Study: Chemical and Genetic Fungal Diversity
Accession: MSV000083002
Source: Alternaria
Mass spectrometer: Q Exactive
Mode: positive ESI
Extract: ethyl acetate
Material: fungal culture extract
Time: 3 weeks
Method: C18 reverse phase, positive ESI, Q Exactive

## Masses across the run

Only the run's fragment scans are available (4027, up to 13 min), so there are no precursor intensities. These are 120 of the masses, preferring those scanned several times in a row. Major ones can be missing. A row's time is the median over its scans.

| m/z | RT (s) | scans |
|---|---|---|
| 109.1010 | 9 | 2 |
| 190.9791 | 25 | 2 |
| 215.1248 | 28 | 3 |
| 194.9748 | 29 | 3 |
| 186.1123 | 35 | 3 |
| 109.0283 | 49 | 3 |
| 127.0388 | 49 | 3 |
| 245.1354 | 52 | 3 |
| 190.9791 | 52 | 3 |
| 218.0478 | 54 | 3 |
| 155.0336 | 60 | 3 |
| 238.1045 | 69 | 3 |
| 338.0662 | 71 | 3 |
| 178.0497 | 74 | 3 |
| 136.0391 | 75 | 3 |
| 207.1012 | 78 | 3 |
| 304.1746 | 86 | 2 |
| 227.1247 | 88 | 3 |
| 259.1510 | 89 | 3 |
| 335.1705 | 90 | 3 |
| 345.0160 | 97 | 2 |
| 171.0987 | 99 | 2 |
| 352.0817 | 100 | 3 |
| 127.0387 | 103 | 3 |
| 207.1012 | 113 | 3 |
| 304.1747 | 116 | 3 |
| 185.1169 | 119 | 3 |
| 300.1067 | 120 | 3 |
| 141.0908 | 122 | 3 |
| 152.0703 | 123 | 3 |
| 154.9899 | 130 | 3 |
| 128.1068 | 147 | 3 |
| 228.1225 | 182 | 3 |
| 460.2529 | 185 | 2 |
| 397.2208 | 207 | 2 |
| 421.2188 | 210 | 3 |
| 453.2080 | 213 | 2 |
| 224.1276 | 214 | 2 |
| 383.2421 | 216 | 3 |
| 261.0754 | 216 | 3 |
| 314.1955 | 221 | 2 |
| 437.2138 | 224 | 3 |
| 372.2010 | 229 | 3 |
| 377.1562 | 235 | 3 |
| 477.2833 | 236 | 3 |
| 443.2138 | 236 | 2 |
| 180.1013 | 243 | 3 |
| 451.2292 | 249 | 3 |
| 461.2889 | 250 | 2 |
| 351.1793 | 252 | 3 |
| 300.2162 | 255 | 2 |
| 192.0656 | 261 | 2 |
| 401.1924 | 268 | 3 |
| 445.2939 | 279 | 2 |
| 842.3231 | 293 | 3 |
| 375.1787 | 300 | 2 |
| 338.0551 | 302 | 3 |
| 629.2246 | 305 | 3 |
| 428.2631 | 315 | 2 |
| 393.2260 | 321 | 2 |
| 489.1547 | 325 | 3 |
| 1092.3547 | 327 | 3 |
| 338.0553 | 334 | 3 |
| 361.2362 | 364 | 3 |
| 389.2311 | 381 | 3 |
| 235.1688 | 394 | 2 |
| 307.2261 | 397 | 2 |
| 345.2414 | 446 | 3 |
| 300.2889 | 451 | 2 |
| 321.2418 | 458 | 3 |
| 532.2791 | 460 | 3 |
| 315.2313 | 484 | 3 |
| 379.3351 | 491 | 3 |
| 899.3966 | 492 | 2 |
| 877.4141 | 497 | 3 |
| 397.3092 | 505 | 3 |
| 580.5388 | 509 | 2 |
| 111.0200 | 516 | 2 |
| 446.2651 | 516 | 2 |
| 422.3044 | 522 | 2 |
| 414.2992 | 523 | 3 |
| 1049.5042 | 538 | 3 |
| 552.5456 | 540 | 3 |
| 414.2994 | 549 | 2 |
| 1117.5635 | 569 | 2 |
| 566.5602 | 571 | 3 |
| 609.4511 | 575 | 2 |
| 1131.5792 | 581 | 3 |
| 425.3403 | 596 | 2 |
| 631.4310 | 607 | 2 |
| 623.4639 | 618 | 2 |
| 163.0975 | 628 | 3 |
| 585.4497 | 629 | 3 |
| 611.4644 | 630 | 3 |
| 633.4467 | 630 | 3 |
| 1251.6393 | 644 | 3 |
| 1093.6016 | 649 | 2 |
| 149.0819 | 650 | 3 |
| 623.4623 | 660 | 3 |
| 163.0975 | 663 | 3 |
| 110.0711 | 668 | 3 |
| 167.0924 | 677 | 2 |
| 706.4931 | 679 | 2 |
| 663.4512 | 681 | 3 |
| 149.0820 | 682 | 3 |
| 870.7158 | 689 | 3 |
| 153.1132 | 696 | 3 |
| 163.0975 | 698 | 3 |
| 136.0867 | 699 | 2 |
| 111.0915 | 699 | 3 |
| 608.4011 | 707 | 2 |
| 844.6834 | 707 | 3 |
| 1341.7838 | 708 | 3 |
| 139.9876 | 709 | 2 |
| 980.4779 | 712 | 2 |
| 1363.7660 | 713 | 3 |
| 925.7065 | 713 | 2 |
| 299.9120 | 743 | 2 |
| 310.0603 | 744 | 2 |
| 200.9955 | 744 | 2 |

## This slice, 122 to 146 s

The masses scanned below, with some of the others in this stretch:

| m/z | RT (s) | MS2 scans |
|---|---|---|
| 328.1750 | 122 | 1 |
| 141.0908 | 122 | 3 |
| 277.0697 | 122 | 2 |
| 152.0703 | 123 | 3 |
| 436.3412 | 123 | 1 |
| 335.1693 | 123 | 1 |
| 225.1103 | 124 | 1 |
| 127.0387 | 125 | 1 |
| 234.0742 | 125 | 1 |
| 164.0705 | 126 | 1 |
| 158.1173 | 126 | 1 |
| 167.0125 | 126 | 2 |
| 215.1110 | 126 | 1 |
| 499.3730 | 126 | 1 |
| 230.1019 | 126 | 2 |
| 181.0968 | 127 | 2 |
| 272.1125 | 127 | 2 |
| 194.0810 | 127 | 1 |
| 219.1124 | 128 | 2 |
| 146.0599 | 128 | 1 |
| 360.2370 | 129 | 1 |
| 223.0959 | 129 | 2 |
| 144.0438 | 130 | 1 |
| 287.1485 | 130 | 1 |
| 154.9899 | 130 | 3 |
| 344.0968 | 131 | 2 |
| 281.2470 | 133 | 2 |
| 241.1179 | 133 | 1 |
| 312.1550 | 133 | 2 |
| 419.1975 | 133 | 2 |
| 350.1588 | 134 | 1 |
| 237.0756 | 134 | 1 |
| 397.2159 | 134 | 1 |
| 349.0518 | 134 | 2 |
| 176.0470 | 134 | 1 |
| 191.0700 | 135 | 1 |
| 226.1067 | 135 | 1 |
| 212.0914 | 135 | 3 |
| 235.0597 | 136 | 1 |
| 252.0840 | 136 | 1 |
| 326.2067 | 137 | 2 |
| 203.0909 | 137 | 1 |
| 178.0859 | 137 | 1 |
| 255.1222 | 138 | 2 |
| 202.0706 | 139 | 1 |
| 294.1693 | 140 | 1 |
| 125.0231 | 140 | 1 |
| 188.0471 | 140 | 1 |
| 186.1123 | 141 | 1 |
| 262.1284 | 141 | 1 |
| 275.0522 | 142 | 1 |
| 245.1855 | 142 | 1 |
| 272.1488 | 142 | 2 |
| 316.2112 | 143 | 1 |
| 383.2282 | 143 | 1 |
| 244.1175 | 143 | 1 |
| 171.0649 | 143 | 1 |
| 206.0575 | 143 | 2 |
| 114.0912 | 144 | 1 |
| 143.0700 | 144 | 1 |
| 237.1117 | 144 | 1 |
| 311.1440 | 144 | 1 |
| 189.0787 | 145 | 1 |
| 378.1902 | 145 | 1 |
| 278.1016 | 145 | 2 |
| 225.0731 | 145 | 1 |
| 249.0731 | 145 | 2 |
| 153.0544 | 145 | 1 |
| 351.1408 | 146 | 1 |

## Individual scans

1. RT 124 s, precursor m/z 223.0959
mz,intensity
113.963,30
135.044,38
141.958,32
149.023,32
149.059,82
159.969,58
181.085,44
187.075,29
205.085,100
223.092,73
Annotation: Mass differences fit H2O to 205.085, 2 H2O to 187.075, C2H2O to 181.085.

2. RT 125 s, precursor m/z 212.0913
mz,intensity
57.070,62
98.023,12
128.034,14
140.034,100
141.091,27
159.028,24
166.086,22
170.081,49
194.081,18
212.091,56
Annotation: Ion formula C10H14NO4+; adduct and structure open.
Fragment ions:
57.070 C4H9+ loss of C6H5NO4
98.023 C4H4NO2+ loss of C6H10O2
128.034 C5H6NO3+ loss of C5H8O
140.034 C6H6NO3+ loss of C4H8O
141.091 C8H13O2+ loss of C2HNO2
166.086 C9H12NO2+ loss of CH2O2
170.081 C8H12NO3+ loss of C2H2O
194.081 C10H12NO3+ loss of H2O
212.091 C10H14NO4+ (precursor)

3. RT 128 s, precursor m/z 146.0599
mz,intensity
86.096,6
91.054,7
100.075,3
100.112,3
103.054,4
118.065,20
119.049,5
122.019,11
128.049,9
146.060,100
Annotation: Ion formula C9H8NO+; adduct and structure open.
Fragment ions:
91.054 C7H7+ loss of C2HNO
103.054 C8H7+ loss of HNCO
118.065 C8H8N+ loss of CO
119.049 C8H7O+ loss of HCN
128.049 C9H6N+ loss of H2O
146.060 C9H8NO+ (precursor)

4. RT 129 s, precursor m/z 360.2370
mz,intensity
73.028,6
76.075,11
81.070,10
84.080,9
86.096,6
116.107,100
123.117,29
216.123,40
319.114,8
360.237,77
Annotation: C18H34NO6+; most likely C18H33NO6 as [M+H]+. No structure assigned.
Fragment ions:
73.028 C3H5O2+
76.075 C3H10NO+
81.070 C6H9+
84.080 C5H10N+
86.096 C5H12N+
116.107 C6H14NO+
123.117 C9H15+
216.123 C10H18NO4+ loss of C8H16O2
360.237 C18H34NO6+ (precursor)

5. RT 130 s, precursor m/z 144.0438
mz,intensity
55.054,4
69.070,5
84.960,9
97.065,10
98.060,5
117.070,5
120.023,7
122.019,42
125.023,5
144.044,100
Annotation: Ion formula probably C9H6NO+. The call may need more than this one scan.

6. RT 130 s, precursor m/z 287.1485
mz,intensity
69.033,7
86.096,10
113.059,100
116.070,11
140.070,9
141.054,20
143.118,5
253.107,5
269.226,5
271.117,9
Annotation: Ion formula probably C14H23O6+.
Fragment ions:
69.033 C4H5O+
113.059 C6H9O2+ loss of C8H14O4
141.054 C7H9O3+ loss of C7H14O3
253.107 C13H17O5+
271.117 C13H19O6+ loss of CH4
Candidates for C14H22O6 [M+H]+, with the chance of each:
C=C(C)C(=O)OCCOCCOCCOC(=O)C(=C)C, p=44%
none of these, p=56%

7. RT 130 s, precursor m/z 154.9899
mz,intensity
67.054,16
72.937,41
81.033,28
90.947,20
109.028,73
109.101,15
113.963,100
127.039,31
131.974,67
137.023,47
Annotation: Probably not a sample metabolite as such: iron adduct ion, FeC4H7N2O+.

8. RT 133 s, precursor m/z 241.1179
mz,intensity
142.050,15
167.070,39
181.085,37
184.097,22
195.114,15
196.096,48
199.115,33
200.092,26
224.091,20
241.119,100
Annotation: Ion formula C11H17N2O4+; adduct and structure open.
Fragment ions:
142.050 C6H8NO3+ loss of C5H9NO
167.070 C9H11O3+ loss of C2H6N2O
181.085 C10H13O3+ loss of CH4N2O
184.097 C9H14NO3+ loss of C2H3NO
196.096 C10H14NO3+ loss of CH3NO
200.092 C9H14NO4+ loss of C2H3N
224.091 C11H14NO4+ loss of NH3
241.119 C11H17N2O4+ (precursor)

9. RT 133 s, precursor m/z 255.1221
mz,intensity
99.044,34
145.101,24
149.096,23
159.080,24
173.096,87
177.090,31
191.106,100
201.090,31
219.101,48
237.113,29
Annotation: C13H19O5+; most likely C13H18O5 as [M+H]+. No structure assigned.
Fragment ions:
99.044 C5H7O2+ loss of C8H12O3
145.101 C11H13+ loss of C2H6O5
149.096 C10H13O+ loss of C3H6O4
159.080 C11H11O+
173.096 C12H13O+
177.090 C11H13O2+ loss of C2H6O3
191.106 C12H15O2+ loss of CH2O2 + H2O
201.090 C13H13O2+ loss of 3 H2O
219.101 C13H15O3+ loss of 2 H2O
237.113 C13H17O4+ loss of H2O

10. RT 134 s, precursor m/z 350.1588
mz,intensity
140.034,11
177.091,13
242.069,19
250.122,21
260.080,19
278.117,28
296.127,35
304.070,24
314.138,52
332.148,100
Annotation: C18H24NO6+; most likely C18H23NO6 as [M+H]+. No structure assigned.
Fragment ions:
140.034 C6H6NO3+
177.091 C11H13O2+ loss of C7H11NO4
250.122 C17H16NO+
278.117 C18H16NO2+
296.127 C18H18NO3+ loss of 3 H2O
314.138 C18H20NO4+ loss of 2 H2O
332.148 C18H22NO5+ loss of H2O

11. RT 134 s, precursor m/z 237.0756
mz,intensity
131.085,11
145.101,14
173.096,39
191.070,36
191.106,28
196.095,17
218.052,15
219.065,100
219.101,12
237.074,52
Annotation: C12H13O5+; most likely C12H12O5 as [M+H]+. No structure assigned.
Fragment ions:
131.085 C10H11+ loss of C2H2O5
191.070 C11H11O3+ loss of CH2O2
219.065 C12H11O4+ loss of H2O
237.074 C12H13O5+ (precursor)

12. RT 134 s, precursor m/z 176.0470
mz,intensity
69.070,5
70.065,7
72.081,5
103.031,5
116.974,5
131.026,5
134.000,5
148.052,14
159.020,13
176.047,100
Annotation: Mass differences fit NH3 to 159.020, CO to 148.052, C3H6 to 134.000, CH3NO to 131.026. Low-mass fragments fit 72.081 C4H10N+, 70.065 C4H8N+, 69.070 C5H9+. Commonly read as 70.065 (proline immonium), though other structures fit. Ranked ion formulas (unconfirmed): C7H11ClNO2+ 0.34; C6H11NO3P+ 0.15.

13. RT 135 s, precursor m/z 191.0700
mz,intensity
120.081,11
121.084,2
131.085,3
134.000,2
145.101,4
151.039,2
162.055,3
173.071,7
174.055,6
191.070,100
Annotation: Low-mass fragments fit 131.085 C10H11+.

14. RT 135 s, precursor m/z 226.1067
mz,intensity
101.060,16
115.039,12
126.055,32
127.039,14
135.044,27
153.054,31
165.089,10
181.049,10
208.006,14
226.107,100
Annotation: C11H16NO4+; most likely C11H15NO4 as [M+H]+. No structure assigned.
Fragment ions:
101.060 C5H9O2+ loss of C6H7NO2
115.039 C5H7O3+ loss of C6H9NO
126.055 C6H8NO2+ loss of C5H8O2
127.039 C6H7O3+ loss of C5H9NO
135.044 C8H7O2+ loss of C3H9NO2
153.054 C8H9O3+ loss of C3H7NO
181.049 C9H9O4+ loss of C2H7N
226.107 C11H16NO4+ (precursor)

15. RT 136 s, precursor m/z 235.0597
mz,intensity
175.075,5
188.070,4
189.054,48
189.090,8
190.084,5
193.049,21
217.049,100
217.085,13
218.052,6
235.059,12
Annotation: Ion formula C12H11O5+; adduct and structure open.
Fragment ions:
189.054 C11H9O3+ loss of CH2O2
193.049 C10H9O4+ loss of C2H2O
217.049 C12H9O4+ loss of H2O
235.059 C12H11O5+ (precursor)

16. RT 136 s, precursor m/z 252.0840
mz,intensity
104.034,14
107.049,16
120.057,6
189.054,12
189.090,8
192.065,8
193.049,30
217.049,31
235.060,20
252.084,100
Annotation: Ion formula C10H15NNaO5+; adduct and structure open. Another ion of the same compound would help confirm this.

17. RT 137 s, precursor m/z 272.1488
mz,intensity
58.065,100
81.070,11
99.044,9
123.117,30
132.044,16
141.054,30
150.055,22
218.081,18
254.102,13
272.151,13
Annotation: Comes out with scan 9, and the two masses fit one molecule, C13H18O5, as [M+H]+ there and [M+NH4]+ here. So this ion is probably C13H22NO5+.
Fragment ions:
58.065 C3H8N+
81.070 C6H9+ loss of C7H13NO5
99.044 C5H7O2+ loss of C8H15NO3
123.117 C9H15+ loss of C4H7NO5
132.044 C8H6NO+
141.054 C7H9O3+ loss of C6H13NO2
272.151 C13H22NO5+ (precursor)
Candidates for C13H21NO5 [M+H]+, with the chance of each:
2-(2,2,6,6-tetramethylpiperidin-4-yl)oxybut-2-enedioic acid, CC1(C)CC(OC(=CC(=O)O)C(=O)O)CC(C)(C)N1, p=18%
none of these, p=82%

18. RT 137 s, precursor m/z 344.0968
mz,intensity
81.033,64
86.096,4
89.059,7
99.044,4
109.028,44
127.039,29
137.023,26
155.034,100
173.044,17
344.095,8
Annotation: Ion formula C14H18NO9+; adduct and structure open.
Fragment ions:
81.033 C5H5O+
89.059 C4H9O2+
99.044 C5H7O2+
109.028 C6H5O2+
127.039 C6H7O3+
137.023 C7H5O3+
155.034 C7H7O4+ loss of C7H11NO5
173.044 C7H9O5+ loss of C7H9NO4
344.095 C14H18NO9+ (precursor)

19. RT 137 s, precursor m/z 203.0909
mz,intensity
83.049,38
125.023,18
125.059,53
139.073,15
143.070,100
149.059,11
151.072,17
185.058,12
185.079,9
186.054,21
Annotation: C9H15O5+; most likely C9H14O5 as [M+H]+. No structure assigned.
Fragment ions:
83.049 C5H7O+ loss of C4H8O4
125.023 C6H5O3+
125.059 C7H9O2+ loss of C2H6O3
143.070 C7H11O3+ loss of C2H4O2
149.059 C9H9O2+ loss of 3 H2O

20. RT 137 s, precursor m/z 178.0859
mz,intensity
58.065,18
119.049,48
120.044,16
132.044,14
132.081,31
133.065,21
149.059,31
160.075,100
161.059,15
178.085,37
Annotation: Ion formula C10H12NO2+; adduct and structure open.
Fragment ions:
58.065 C3H8N+ loss of C7H4O2
119.049 C8H7O+ loss of C2H5NO
120.044 C7H6NO+ loss of C3H6O
132.044 C8H6NO+ loss of C2H6O
132.081 C9H10N+ loss of CH2O2
133.065 C9H9O+ loss of CH3NO
149.059 C9H9O2+ loss of CH3N
160.075 C10H10NO+ loss of H2O
161.059 C10H9O2+ loss of NH3
178.085 C10H12NO2+ (precursor)
Candidates for C10H11NO2 [M+H]+, with the chance of each:
5-Hydroxytryptophol, OCCc1c[nH]c2ccc(O)cc12, p=11%
2-(1H-indol-3-yl)ethane-1,1-diol, OC(O)Cc1c[nH]c2ccccc12, p=4%
none of these, p=85%

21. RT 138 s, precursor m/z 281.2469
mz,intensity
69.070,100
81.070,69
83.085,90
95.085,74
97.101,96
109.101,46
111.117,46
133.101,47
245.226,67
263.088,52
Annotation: Mass differences fit 2 H2O to 245.226. Low-mass fragments fit 111.117 C8H15+, 109.101 C8H13+, 97.101 C7H13+, 95.085 C7H11+, 83.085 C6H11+, 81.070 C6H9+, 69.070 C5H9+.

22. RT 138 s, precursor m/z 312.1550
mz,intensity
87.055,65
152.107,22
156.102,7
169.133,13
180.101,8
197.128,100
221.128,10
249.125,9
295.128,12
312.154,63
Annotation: Ion formula C14H22N3O5+; adduct and structure open.
Fragment ions:
87.055 C3H7N2O+
152.107 C9H14NO+ loss of C5H8N2O4
156.102 C8H14NO2+ loss of C6H8N2O3
169.133 C9H17N2O+ loss of C5H5NO4
180.101 C10H14NO2+ loss of C4H8N2O3
197.128 C10H17N2O2+ loss of C4H5NO3
221.128 C12H17N2O2+ loss of C2H5NO3
295.128 C14H19N2O5+ loss of NH3
312.154 C14H22N3O5+ (precursor)

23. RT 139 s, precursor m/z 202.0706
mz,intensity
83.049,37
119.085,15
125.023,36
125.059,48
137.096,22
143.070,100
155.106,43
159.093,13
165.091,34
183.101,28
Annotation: Ion formula probably C8H12NO5+.
Fragment ions:
83.049 C5H7O+ loss of C3H5NO4
125.023 C6H5O3+ loss of C2H7NO2
125.059 C7H9O2+ loss of CH3NO3
143.070 C7H11O3+ loss of CHNO2

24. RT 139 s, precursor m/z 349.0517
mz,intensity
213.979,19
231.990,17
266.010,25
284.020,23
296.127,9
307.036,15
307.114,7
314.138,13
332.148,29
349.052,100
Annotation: Ion formula probably C14H14NaO9+. Another ion of the same compound would help confirm this.

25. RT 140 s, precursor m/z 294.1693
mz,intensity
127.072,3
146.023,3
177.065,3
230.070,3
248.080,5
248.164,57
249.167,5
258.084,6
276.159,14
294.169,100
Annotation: Ion formula C16H24NO4+; adduct and structure open.
Fragment ions:
248.164 C15H22NO2+ loss of CH2O2
276.159 C16H22NO3+ loss of H2O
294.169 C16H24NO4+ (precursor)

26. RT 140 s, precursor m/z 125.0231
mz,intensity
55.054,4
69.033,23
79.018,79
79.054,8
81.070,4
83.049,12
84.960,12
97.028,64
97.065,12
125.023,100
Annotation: C6H5O3+; most likely C6H4O3 as [M+H]+. No structure assigned.
Fragment ions:
69.033 C4H5O+ loss of C2O2
79.018 C5H3O+ loss of CH2O2
97.028 C5H5O2+ loss of CO
125.023 C6H5O3+ (precursor)
Candidates for C6H4O3 [M+H]+, with the chance of each:
2,5-Furandicarboxaldehyde, O=Cc1ccc(C=O)o1, p=5%
6-oxopyran-3-carbaldehyde, O=Cc1ccc(=O)oc1, p=4%
2-(5-oxofuran-2-ylidene)acetaldehyde, O=CC=C1C=CC(=O)O1, p=4%
7,8-dioxabicyclo[4.2.0]octa-1,3,5-trien-2-ol, Oc1cccc2ooc12, p=3%
none of these, p=84%

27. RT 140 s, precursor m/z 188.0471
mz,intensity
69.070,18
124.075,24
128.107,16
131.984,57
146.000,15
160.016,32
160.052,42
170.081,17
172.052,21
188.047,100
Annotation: Mass differences fit CO to 160.052, C2H4 to 160.016, C3H6 to 146.000, C4H8 to 131.984. Low-mass fragments fit 124.075 C7H10NO+, 69.070 C5H9+. Ranked ion formulas (unconfirmed): C8H11ClNO2+ 0.20.

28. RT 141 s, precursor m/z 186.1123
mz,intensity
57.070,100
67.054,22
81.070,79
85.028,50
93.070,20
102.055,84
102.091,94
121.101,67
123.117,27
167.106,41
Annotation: C9H16NO3+; most likely C9H15NO3 as [M+H]+. No structure assigned.
Fragment ions:
57.070 C4H9+ loss of C5H7NO3
67.054 C5H7+ loss of C4H9NO3
81.070 C6H9+ loss of C3H7NO3
85.028 C4H5O2+ loss of C5H11NO
93.070 C7H9+ loss of C2H7NO3
102.055 C4H8NO2+ loss of C5H8O
102.091 C5H12NO+ loss of C4H4O2
Candidates for C9H15NO3 [M+H]+, with the chance of each:
CC(=O)CC(=O)NC(=O)CC(C)C (in silico), p=7%
2-methyl-N-(3-oxobutanoyl)butanamide, CCC(C)C(=O)NC(=O)CC(C)=O, p=6%
N-(3-oxobutanoyl)pentanamide, CCCCC(=O)NC(=O)CC(C)=O, p=4%
none of these, p=83%

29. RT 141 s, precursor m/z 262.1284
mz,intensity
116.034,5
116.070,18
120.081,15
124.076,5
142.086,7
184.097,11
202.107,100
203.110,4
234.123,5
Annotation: C11H20NO6+; most likely C11H19NO6 as [M+H]+. No structure assigned.
Fragment ions:
116.034 C4H6NO3+ loss of C7H14O3
116.070 C5H10NO2+ loss of C6H10O4
120.081 C8H10N+
124.076 C7H10NO+ loss of C4H10O5
142.086 C7H12NO2+ loss of C4H8O4
184.097 C9H14NO3+ loss of C2H6O3
202.107 C9H16NO4+ loss of C2H4O2
Candidates for C11H19NO6 [M+H]+, with the chance of each:
CC(=O)OCC(C)(C)C(O)C(=O)NCCC(=O)O (in silico), p=12%
CC(=O)OC(=O)CCNC(=O)C(O)C(C)(C)CO, p=5%
none of these, p=83%

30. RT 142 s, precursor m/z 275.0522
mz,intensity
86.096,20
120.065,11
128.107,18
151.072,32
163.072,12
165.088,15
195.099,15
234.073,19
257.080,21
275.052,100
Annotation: Low-mass fragments fit 120.065 C4H10NO3+.

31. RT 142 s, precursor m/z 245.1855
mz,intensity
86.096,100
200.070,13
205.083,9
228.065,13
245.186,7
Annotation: C12H25N2O3+; most likely C12H24N2O3 as [M+H]+. No structure assigned. Class: Carboxylic acids and derivatives. This scan alone may not settle the call.
Fragment ions:
86.096 C5H12N+ loss of C7H13NO3
245.186 C12H25N2O3+ (precursor)

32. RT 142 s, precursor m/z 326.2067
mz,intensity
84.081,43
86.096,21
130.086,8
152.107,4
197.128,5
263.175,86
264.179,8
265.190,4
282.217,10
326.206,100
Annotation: Ion formula C16H28N3O4+; adduct and structure open. Class: Carboxylic acids and derivatives.
Fragment ions:
84.081 C5H10N+
86.096 C5H12N+
130.086 C6H12NO2+ loss of C10H16N2O2
152.107 C9H14NO+ loss of C7H14N2O3
197.128 C10H17N2O2+ loss of C6H11NO2
263.175 C15H23N2O2+ loss of CH5NO2
265.190 C15H25N2O2+ loss of CH3NO2
282.217 C15H28N3O2+ loss of CO2
326.206 C16H28N3O4+ (precursor)

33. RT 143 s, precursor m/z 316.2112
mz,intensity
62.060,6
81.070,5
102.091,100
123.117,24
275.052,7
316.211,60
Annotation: C16H30NO5+; most likely C16H29NO5 as [M+H]+. No structure assigned. Class: Fatty Acyls.
Fragment ions:
62.060 C2H8NO+
81.070 C6H9+
102.091 C5H12NO+
123.117 C9H15+ loss of C7H15NO5
316.211 C16H30NO5+ (precursor)
Candidates for C16H29NO5 [M+H]+, with the chance of each:
COC(=O)CCC(=O)OCCN1C(C)(C)CC(O)CC1(C)C, p=11%
CC1(C)CC(OC(=O)CCCC(=O)O)CC(C)(C)N1CCO (in silico), p=3%
COC(=O)CCC(=O)OC1CC(C)(C)N(CCO)C(C)(C)C1 (in silico), p=3%
none of these, p=83%

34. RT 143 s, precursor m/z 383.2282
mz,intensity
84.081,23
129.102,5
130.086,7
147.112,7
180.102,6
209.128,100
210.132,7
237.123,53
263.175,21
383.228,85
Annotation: C18H31N4O5+; most likely C18H30N4O5 as [M+H]+. No structure assigned. Class: Carboxylic acids and derivatives.
Fragment ions:
84.081 C5H10N+
129.102 C6H13N2O+
130.086 C6H12NO2+
147.112 C6H15N2O2+
180.102 C10H14NO2+
209.128 C11H17N2O2+ loss of C7H14N2O3
237.123 C12H17N2O3+ loss of C6H14N2O2
263.175 C15H23N2O2+ loss of C3H8N2O3
383.228 C18H31N4O5+ (precursor)

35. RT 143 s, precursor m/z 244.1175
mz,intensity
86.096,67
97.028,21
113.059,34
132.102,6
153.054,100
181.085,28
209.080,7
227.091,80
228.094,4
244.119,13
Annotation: Ion formula C11H18NO5+; adduct and structure open.
Fragment ions:
97.028 C5H5O2+ loss of C6H13NO3
113.059 C6H9O2+ loss of C5H9NO3
153.054 C8H9O3+ loss of C3H9NO2
181.085 C10H13O3+ loss of CH5NO2
209.080 C11H13O4+ loss of H2O + NH3
227.091 C11H15O5+ loss of NH3
244.119 C11H18NO5+ (precursor)

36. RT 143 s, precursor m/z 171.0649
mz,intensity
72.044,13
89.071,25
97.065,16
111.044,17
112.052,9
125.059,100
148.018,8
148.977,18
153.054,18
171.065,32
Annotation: C8H11O4+; most likely C8H10O4 as [M+H]+. No structure assigned.
Fragment ions:
97.065 C6H9O+ loss of C2H2O3
111.044 C6H7O2+ loss of C2H4O2
125.059 C7H9O2+ loss of CH2O2
153.054 C8H9O3+ loss of H2O
171.065 C8H11O4+ (precursor)
Candidates for C8H10O4 [M+H]+, with the chance of each:
Penicillic acid, C=C(C)C(=O)C(=CC(=O)O)OC, p=8%
5-hydroxy-4-methoxy-5-prop-1-en-2-ylfuran-2-one, C=C(C)C1(O)OC(=O)C=C1OC, p=6%
none of these, p=86%

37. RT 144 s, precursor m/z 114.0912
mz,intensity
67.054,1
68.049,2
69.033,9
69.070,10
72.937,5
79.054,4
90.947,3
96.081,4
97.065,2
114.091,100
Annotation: Likely Caprolactam, OC1=NCCCCC1 (C6H11NO, [M+H]+).
Fragment ions:
67.054 C5H7+ loss of CH5NO
68.049 C4H6N+ loss of C2H6O
69.033 C4H5O+ loss of C2H7N
69.070 C5H9+ loss of CH3NO
79.054 C6H7+ loss of H2O + NH3
96.081 C6H10N+ loss of H2O
97.065 C6H9O+ loss of NH3
114.091 C6H12NO+ (precursor)
Candidates, with the chance of each:
Caprolactam, OC1=NCCCCC1 as [M+H]+, p=73%
Aminocaproic acid, NCCCCCC(=O)O as [M+H-H2O]+, p=8%
none of these, p=19%

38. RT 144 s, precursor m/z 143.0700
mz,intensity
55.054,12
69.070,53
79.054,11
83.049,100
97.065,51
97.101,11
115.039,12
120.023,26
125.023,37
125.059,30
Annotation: Ion formula C7H11O3+; adduct and structure open.
Fragment ions:
55.054 C4H7+ loss of C3H4O3
69.070 C5H9+ loss of C2H2O3
79.054 C6H7+ loss of CH2O2 + H2O
83.049 C5H7O+ loss of C2H4O2
97.065 C6H9O+ loss of CH2O2
115.039 C5H7O3+ loss of C2H4
125.059 C7H9O2+ loss of H2O

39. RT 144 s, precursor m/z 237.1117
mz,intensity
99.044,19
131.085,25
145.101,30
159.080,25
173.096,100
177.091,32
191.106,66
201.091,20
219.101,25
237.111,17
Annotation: Ion formula C13H17O4+; adduct and structure open.
Fragment ions:
99.044 C5H7O2+ loss of C8H10O2
131.085 C10H11+ loss of C3H6O4
145.101 C11H13+ loss of C2H4O4
159.080 C11H11O+ loss of C2H6O3
173.096 C12H13O+ loss of CH2O2 + H2O
177.091 C11H13O2+ loss of C2H4O2
191.106 C12H15O2+ loss of CH2O2
201.091 C13H13O2+ loss of 2 H2O
219.101 C13H15O3+ loss of H2O
237.111 C13H17O4+ (precursor)

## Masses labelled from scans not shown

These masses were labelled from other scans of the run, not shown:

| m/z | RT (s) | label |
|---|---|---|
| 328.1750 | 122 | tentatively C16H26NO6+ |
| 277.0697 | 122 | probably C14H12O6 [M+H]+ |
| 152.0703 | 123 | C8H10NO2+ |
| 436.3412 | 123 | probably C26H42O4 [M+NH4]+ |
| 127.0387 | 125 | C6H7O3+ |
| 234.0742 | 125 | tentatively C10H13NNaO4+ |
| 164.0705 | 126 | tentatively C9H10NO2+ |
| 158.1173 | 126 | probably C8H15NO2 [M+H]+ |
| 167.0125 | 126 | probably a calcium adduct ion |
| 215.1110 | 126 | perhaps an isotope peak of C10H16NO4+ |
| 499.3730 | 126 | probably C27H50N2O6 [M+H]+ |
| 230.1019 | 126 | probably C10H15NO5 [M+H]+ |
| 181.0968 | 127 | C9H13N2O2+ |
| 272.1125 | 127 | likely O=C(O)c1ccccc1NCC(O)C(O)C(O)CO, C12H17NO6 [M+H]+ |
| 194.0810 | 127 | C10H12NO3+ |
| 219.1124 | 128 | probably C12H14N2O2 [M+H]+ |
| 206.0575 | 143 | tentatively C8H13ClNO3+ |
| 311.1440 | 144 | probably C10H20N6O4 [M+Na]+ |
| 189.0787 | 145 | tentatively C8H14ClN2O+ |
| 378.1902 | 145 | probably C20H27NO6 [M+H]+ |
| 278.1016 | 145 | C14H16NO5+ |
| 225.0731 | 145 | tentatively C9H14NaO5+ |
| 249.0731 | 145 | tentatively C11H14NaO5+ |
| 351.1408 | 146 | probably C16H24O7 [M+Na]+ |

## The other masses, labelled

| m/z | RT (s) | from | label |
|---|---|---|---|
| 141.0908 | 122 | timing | probably [M+H-NH3]+ of the molecule that gives 158.1173 (C8H15NO2) |
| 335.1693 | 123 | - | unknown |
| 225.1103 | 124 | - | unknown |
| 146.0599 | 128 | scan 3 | C9H8NO+ |
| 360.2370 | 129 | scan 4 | probably C18H33NO6 [M+H]+ |
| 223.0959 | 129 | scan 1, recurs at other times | unknown (perhaps background, or a peak's tail) |
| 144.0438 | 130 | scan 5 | tentatively C9H6NO+ |
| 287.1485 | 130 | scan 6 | tentatively C14H23O6+ |
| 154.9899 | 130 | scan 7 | probably an iron adduct ion |
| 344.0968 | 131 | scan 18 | C14H18NO9+ |
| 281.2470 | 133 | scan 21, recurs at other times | unknown (perhaps background, or a peak's tail) |
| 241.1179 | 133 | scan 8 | C11H17N2O4+ |
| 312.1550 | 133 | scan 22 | C14H22N3O5+ |
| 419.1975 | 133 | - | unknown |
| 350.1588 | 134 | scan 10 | probably C18H23NO6 [M+H]+ |
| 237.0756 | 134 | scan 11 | probably C12H12O5 [M+H]+ |
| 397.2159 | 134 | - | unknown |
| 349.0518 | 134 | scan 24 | tentatively C14H14NaO9+ |
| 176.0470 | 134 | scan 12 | unknown |
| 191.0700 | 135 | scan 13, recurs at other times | unknown (perhaps background, or a peak's tail) |
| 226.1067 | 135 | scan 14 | probably C11H15NO4 [M+H]+ |
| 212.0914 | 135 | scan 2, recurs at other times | C10H14NO4+ (perhaps background, or a peak's tail) |
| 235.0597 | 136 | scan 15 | C12H11O5+ |
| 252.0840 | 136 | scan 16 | probably C10H15NNaO5+ |
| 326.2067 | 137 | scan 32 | C16H28N3O4+ |
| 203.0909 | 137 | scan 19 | probably C9H14O5 [M+H]+ |
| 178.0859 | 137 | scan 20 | C10H12NO2+ |
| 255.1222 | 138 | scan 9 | probably C13H18O5 [M+H]+ |
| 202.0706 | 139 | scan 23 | tentatively C8H12NO5+ |
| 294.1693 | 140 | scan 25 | C16H24NO4+ |
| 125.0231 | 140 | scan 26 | probably C6H4O3 [M+H]+ |
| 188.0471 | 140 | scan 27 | unknown |
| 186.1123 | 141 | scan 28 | probably C9H15NO3 [M+H]+ |
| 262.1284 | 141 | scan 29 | probably C11H19NO6 [M+H]+ |
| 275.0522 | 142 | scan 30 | unknown |
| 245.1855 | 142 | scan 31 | probably C12H24N2O3 [M+H]+ |
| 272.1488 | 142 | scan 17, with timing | probably [M+NH4]+ of the molecule that gives 255.1222 (C13H18O5) |
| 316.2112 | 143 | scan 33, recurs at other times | probably C16H29NO5 [M+H]+ (perhaps background, or a peak's tail) |
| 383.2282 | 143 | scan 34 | probably C18H30N4O5 [M+H]+ |
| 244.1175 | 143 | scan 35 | C11H18NO5+ |
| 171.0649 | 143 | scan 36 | probably C8H10O4 [M+H]+ |
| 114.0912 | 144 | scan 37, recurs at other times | likely Caprolactam, C6H11NO [M+H]+, usually a lab contaminant (perhaps background, or a peak's tail) |
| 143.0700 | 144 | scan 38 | C7H11O3+ |
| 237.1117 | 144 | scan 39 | C13H17O4+ |
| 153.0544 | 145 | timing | probably [M+H-H2O]+ of the molecule that gives 171.0649 (C8H10O4) |

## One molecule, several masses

- At 126 s, 2 masses probably come from one molecule, C8H15NO2: 158.1173 [M+H]+ and 141.0908 [M+H-NH3]+.
- At 138 s, 2 masses probably come from one molecule, C13H18O5: 255.1222 [M+H]+ and 272.1488 [M+NH4]+.
- At 143 s, 2 masses probably come from one molecule, C8H10O4: 171.0649 [M+H]+ and 153.0544 [M+H-H2O]+.